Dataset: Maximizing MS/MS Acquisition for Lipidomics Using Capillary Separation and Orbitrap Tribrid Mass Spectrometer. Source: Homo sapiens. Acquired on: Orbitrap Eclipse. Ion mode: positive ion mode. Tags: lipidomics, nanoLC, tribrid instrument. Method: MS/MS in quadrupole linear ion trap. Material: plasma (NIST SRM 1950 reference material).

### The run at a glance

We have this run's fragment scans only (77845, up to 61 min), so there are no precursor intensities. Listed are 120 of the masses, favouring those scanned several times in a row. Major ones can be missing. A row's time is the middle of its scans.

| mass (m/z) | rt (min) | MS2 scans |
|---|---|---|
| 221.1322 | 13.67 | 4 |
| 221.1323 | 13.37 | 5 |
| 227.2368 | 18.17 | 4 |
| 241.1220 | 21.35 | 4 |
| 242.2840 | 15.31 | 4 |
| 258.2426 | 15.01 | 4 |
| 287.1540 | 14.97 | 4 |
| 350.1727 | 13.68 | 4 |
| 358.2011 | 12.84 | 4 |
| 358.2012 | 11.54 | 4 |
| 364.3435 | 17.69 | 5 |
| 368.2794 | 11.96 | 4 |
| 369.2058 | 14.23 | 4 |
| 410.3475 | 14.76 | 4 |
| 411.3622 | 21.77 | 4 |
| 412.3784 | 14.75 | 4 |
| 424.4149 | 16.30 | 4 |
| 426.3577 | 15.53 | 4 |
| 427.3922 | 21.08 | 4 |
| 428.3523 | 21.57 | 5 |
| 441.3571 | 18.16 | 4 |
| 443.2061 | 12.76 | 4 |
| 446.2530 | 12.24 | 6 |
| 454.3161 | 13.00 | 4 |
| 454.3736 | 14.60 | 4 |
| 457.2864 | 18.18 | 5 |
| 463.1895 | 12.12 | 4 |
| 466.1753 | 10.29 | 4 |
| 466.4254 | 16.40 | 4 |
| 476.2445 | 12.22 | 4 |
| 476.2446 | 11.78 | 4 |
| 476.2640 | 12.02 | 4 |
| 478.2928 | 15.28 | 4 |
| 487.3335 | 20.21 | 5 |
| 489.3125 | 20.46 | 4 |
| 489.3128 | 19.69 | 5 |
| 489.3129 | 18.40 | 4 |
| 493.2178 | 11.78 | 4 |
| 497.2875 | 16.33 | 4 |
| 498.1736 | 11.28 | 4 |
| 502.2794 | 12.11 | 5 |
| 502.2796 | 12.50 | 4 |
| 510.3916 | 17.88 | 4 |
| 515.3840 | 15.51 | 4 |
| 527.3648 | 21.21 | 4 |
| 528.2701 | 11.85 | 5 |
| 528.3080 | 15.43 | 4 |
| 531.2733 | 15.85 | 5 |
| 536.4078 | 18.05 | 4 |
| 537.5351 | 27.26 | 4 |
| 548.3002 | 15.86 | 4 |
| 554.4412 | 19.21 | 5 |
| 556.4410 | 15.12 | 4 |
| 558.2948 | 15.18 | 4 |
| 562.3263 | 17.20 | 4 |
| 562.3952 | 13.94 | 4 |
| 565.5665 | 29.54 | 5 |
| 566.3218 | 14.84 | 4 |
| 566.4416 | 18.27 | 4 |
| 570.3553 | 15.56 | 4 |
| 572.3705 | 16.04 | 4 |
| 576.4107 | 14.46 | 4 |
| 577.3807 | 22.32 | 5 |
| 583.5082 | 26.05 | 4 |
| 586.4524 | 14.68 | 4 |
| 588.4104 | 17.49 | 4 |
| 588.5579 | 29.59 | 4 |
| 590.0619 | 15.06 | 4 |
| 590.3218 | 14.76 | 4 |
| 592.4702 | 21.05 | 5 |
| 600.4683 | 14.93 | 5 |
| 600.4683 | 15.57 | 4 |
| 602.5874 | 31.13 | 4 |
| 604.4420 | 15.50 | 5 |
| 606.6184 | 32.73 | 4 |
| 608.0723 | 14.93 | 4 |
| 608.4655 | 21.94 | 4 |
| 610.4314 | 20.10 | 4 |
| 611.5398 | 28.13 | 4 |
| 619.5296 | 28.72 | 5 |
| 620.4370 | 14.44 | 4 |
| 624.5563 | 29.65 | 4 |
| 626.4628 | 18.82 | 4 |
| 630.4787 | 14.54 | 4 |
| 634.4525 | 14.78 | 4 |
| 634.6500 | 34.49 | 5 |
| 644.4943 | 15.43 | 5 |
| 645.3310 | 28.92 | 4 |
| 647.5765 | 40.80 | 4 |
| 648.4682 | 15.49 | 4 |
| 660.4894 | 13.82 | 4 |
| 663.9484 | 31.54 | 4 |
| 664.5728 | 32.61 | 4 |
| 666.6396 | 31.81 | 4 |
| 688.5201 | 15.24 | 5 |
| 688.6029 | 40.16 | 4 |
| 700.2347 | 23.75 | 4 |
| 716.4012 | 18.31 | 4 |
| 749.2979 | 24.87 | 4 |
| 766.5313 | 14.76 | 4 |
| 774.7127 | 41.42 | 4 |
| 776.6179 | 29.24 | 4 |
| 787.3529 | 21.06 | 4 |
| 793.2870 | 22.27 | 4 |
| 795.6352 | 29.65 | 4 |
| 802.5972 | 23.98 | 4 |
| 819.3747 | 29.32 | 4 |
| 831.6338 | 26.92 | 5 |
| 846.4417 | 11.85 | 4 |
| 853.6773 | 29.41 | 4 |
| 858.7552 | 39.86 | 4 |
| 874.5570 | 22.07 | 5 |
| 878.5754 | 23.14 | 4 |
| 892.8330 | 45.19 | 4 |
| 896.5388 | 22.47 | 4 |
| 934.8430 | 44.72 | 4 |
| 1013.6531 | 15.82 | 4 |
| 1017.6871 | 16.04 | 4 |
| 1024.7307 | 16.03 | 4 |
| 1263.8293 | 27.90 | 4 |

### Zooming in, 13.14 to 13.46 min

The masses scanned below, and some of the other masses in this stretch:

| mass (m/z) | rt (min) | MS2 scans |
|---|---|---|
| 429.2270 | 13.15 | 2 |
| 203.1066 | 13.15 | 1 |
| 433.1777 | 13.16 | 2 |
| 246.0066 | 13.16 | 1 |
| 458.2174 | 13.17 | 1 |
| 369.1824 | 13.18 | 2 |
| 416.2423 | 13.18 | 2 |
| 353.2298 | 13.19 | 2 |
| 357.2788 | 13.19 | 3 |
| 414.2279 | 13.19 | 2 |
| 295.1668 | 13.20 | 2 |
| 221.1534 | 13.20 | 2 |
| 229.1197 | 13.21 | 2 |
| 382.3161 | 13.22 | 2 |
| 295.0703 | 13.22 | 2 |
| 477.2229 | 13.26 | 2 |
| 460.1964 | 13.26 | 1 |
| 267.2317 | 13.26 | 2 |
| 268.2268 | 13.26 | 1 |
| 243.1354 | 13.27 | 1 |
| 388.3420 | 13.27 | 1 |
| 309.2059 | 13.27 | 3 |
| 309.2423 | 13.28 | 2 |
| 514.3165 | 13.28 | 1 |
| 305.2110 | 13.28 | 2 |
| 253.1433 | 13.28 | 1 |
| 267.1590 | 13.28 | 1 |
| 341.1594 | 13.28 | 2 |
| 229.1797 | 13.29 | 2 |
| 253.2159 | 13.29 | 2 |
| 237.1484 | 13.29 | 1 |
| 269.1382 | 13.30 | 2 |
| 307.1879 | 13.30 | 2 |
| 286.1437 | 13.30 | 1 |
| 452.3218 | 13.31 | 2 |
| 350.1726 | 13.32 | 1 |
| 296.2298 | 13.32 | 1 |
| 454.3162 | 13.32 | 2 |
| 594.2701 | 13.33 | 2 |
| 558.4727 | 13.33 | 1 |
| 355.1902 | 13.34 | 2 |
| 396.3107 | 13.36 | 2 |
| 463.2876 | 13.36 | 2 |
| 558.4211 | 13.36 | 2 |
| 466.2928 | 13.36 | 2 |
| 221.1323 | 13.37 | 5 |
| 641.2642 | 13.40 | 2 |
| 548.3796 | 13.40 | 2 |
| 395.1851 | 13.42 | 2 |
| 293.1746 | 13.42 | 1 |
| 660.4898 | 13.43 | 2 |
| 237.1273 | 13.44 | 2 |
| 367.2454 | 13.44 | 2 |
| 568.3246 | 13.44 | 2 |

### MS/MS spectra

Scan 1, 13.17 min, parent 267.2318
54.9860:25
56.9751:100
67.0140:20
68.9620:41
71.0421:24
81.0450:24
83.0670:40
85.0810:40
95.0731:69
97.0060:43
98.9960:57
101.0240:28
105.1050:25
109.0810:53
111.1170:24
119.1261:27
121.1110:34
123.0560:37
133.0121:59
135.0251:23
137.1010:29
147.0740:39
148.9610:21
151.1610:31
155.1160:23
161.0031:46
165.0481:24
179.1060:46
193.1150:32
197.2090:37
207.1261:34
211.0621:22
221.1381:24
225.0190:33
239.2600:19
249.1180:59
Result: Tentative composition C17H31O2+. Much of the strong signal is not assigned to this ion.

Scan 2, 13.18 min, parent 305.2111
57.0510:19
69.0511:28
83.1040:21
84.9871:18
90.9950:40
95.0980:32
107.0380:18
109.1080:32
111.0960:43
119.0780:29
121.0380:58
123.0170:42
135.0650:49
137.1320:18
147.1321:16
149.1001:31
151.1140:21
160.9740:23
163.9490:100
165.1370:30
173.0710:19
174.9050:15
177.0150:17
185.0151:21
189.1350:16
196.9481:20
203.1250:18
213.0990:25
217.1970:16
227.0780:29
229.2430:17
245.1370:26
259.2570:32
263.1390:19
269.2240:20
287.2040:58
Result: Tentative composition C19H29O3+.

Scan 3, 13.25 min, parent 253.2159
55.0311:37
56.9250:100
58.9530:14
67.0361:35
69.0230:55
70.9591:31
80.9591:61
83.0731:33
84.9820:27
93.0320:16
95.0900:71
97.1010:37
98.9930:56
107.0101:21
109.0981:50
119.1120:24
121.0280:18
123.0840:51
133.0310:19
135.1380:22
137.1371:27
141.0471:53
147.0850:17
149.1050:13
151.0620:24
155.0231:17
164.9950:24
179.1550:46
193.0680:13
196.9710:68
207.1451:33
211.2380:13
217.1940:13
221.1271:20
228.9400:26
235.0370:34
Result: Precursor loses 2 H2O to 217.1940.

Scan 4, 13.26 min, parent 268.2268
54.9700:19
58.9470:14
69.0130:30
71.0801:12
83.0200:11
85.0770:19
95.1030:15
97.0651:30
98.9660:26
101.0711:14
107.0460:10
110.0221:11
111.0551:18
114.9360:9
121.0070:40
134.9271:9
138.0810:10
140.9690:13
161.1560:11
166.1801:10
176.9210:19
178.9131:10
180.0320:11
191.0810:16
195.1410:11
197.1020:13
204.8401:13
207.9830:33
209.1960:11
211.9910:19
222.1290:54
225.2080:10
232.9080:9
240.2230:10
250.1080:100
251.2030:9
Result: Tentative composition C16H30NO2+. Much of the strong signal is not assigned to this ion.

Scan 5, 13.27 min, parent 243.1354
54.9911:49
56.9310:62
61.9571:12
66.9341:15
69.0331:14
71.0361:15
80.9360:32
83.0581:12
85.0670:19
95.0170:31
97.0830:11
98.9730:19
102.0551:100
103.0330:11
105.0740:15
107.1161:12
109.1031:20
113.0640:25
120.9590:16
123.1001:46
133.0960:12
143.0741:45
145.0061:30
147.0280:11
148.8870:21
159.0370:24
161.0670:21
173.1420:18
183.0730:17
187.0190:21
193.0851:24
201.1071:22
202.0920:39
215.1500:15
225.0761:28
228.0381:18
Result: No confident match or formula.

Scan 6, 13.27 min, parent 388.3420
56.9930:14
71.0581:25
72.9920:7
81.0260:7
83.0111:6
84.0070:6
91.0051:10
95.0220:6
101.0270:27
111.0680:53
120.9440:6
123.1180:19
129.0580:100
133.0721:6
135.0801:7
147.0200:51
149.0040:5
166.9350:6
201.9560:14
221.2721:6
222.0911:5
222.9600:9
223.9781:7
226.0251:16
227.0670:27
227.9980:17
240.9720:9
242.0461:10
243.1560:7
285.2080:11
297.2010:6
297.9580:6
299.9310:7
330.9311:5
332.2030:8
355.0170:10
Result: Tentative composition C22H46NO4+.

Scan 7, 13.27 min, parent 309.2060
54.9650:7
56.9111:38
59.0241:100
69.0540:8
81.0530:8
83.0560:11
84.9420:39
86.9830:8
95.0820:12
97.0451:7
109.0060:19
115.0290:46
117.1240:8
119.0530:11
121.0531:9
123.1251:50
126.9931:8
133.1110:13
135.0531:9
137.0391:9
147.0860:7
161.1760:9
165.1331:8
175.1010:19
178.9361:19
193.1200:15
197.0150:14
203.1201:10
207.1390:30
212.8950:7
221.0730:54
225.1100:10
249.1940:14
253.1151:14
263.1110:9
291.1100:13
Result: Ion formula C18H29O4+; adduct and structure open. A better scan would help confirm this. Much of the strong signal is not assigned to this ion.

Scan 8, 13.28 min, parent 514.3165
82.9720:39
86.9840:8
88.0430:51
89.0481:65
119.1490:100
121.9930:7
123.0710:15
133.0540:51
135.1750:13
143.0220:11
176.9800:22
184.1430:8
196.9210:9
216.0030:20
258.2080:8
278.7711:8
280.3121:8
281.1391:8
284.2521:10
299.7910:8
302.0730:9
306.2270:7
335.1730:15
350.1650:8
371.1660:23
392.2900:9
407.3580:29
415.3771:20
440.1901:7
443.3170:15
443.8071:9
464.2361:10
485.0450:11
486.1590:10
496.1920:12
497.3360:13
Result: Tentative composition C30H44NO6+. Much of the strong signal is not assigned to this ion.

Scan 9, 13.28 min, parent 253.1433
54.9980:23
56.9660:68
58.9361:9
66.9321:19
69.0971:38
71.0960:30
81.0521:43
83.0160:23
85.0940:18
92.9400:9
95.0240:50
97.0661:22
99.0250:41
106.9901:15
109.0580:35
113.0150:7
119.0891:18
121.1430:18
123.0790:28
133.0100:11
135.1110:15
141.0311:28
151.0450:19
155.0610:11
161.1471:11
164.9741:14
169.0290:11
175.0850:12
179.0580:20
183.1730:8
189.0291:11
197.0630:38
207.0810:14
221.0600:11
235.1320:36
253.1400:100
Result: Precursor loses H2O to 235.1320.

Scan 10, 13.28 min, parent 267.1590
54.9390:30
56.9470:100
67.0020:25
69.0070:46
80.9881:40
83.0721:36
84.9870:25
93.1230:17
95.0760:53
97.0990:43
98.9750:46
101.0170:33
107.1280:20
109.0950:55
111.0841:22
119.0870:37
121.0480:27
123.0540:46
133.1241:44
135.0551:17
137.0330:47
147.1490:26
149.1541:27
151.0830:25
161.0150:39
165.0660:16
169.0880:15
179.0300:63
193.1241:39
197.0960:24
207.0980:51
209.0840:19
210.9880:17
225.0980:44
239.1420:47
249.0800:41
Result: Tentative composition C15H23O4+. Much of the strong signal is not assigned to this ion.

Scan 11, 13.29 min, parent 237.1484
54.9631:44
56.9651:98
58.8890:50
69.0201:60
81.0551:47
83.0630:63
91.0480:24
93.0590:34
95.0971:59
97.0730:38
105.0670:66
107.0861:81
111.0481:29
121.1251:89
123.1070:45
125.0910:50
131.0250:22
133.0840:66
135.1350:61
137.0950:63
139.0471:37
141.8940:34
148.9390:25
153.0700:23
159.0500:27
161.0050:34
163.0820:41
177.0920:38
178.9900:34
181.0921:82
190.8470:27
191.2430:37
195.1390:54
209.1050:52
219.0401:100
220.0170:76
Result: Tentative composition C14H21O3+. Much of the strong signal is not assigned to this ion.

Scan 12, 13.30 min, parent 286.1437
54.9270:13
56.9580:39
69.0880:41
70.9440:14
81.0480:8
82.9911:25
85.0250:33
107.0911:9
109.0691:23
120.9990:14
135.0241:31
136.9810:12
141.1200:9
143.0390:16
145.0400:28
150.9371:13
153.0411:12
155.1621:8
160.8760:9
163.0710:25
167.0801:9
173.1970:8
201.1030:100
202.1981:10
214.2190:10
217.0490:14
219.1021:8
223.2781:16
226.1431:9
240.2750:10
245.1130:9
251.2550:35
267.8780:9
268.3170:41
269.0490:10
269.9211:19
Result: Tentative composition C17H20NO3+. Much of the strong signal is not assigned to this ion.

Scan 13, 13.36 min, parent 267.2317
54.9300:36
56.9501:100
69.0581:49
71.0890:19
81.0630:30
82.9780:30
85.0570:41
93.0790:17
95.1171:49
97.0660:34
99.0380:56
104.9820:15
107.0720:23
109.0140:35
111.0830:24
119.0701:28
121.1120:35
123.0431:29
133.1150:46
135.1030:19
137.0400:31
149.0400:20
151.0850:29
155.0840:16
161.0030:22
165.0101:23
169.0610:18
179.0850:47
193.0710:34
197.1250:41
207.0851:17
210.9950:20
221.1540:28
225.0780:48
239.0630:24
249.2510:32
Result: Unassigned.

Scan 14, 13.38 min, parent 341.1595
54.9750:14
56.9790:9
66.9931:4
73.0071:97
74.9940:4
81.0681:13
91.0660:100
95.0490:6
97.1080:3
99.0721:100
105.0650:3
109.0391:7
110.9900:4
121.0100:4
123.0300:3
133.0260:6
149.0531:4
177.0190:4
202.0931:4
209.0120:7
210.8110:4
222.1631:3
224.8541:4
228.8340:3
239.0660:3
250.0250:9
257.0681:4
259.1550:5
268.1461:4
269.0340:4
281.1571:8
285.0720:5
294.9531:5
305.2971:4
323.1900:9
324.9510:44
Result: Tentative composition C17H25O7+. Another ion of the same compound would help confirm this. Much of the strong signal is not assigned to this ion.

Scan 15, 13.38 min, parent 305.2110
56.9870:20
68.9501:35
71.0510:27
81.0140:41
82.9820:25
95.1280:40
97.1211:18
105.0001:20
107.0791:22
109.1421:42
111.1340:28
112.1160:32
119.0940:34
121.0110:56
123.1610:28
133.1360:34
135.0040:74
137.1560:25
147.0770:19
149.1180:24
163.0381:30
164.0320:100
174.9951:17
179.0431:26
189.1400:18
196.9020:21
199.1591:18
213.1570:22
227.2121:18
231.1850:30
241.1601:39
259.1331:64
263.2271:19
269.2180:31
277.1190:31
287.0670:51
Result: Tentative composition C19H29O3+. Much of the strong signal is not assigned to this ion.

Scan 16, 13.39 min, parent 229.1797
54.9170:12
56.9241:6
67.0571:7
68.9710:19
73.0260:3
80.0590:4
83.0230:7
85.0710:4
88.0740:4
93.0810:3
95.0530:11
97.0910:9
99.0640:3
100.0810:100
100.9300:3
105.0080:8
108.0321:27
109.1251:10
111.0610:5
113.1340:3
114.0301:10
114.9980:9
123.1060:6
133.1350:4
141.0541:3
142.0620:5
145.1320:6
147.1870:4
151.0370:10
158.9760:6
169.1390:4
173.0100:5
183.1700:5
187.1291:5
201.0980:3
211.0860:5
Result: Tentative composition C13H25O3+. Much of the strong signal is not assigned to this ion.

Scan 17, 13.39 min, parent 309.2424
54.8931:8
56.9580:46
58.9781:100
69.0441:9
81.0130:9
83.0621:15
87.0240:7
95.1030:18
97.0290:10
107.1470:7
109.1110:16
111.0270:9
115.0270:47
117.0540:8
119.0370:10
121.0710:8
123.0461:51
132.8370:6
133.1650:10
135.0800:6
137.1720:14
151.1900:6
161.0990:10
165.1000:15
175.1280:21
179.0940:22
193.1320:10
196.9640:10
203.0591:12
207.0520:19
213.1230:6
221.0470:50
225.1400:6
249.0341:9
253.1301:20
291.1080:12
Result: Unknown.

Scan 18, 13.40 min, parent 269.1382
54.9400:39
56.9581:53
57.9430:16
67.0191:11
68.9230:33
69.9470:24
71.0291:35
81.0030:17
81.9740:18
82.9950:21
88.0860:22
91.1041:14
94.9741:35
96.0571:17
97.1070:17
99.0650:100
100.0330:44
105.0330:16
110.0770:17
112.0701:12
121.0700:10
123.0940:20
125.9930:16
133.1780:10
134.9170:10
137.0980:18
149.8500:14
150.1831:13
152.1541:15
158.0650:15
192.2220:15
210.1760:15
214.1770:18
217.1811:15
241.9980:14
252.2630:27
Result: Tentative composition C14H21O5+. Another ion of the same compound would help confirm this. Much of the strong signal is not assigned to this ion.

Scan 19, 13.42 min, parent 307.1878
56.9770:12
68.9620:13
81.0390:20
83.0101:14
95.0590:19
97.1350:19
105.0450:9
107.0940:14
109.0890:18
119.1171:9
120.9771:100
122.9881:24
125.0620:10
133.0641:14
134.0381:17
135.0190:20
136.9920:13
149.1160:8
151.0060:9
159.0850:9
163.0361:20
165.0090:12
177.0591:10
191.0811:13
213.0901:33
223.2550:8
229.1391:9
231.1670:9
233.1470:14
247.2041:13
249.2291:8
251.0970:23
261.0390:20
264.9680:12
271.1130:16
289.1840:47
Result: Unassigned.

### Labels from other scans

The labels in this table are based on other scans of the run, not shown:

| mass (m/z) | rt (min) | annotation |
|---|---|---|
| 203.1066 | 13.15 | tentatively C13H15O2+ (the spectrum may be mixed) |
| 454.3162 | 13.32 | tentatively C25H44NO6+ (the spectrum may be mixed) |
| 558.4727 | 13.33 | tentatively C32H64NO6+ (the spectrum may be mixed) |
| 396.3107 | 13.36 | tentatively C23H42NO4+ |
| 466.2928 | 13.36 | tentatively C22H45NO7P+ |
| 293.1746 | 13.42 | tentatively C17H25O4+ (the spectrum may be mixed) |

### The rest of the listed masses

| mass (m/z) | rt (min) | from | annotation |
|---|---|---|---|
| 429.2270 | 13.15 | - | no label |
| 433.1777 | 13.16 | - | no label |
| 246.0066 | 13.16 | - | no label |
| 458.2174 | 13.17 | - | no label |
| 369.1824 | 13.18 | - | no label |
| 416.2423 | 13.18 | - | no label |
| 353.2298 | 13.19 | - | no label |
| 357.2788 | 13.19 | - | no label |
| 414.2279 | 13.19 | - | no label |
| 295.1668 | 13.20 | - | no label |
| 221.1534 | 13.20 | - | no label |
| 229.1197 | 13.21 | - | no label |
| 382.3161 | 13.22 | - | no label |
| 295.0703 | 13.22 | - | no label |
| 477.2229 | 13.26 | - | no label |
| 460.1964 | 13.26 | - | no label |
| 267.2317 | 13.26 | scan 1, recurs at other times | tentatively C17H31O2+ (the spectrum may be mixed) (perhaps background, or a peak's tail) |
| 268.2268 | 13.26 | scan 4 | tentatively C16H30NO2+ (the spectrum may be mixed) |
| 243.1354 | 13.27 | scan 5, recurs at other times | no label (perhaps background, or a peak's tail) |
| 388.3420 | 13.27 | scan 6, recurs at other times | tentatively C22H46NO4+ (perhaps background, or a peak's tail) |
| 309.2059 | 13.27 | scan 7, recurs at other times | probably C18H29O4+ (the spectrum may be mixed) (perhaps background, or a peak's tail) |
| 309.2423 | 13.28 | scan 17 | no label |
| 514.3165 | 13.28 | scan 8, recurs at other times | tentatively C30H44NO6+ (the spectrum may be mixed) (perhaps background, or a peak's tail) |
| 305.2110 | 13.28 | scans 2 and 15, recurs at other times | tentatively C19H29O3+ (perhaps background, or a peak's tail) |
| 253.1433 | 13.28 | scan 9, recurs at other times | no label (perhaps background, or a peak's tail) |
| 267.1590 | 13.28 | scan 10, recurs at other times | tentatively C15H23O4+ (the spectrum may be mixed) (perhaps background, or a peak's tail) |
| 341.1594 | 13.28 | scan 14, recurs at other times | tentatively C17H25O7+ (the spectrum may be mixed) (perhaps background, or a peak's tail) |
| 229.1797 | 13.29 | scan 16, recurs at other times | tentatively C13H25O3+ (the spectrum may be mixed) (perhaps background, or a peak's tail) |
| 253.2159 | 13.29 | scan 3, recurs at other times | no label (perhaps background, or a peak's tail) |
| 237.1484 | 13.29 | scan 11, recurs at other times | tentatively C14H21O3+ (the spectrum may be mixed) (perhaps background, or a peak's tail) |
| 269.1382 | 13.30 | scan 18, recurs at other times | tentatively C14H21O5+ (the spectrum may be mixed) (perhaps background, or a peak's tail) |
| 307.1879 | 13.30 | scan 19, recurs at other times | no label (perhaps background, or a peak's tail) |
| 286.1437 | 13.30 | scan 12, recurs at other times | tentatively C17H20NO3+ (the spectrum may be mixed) (perhaps background, or a peak's tail) |
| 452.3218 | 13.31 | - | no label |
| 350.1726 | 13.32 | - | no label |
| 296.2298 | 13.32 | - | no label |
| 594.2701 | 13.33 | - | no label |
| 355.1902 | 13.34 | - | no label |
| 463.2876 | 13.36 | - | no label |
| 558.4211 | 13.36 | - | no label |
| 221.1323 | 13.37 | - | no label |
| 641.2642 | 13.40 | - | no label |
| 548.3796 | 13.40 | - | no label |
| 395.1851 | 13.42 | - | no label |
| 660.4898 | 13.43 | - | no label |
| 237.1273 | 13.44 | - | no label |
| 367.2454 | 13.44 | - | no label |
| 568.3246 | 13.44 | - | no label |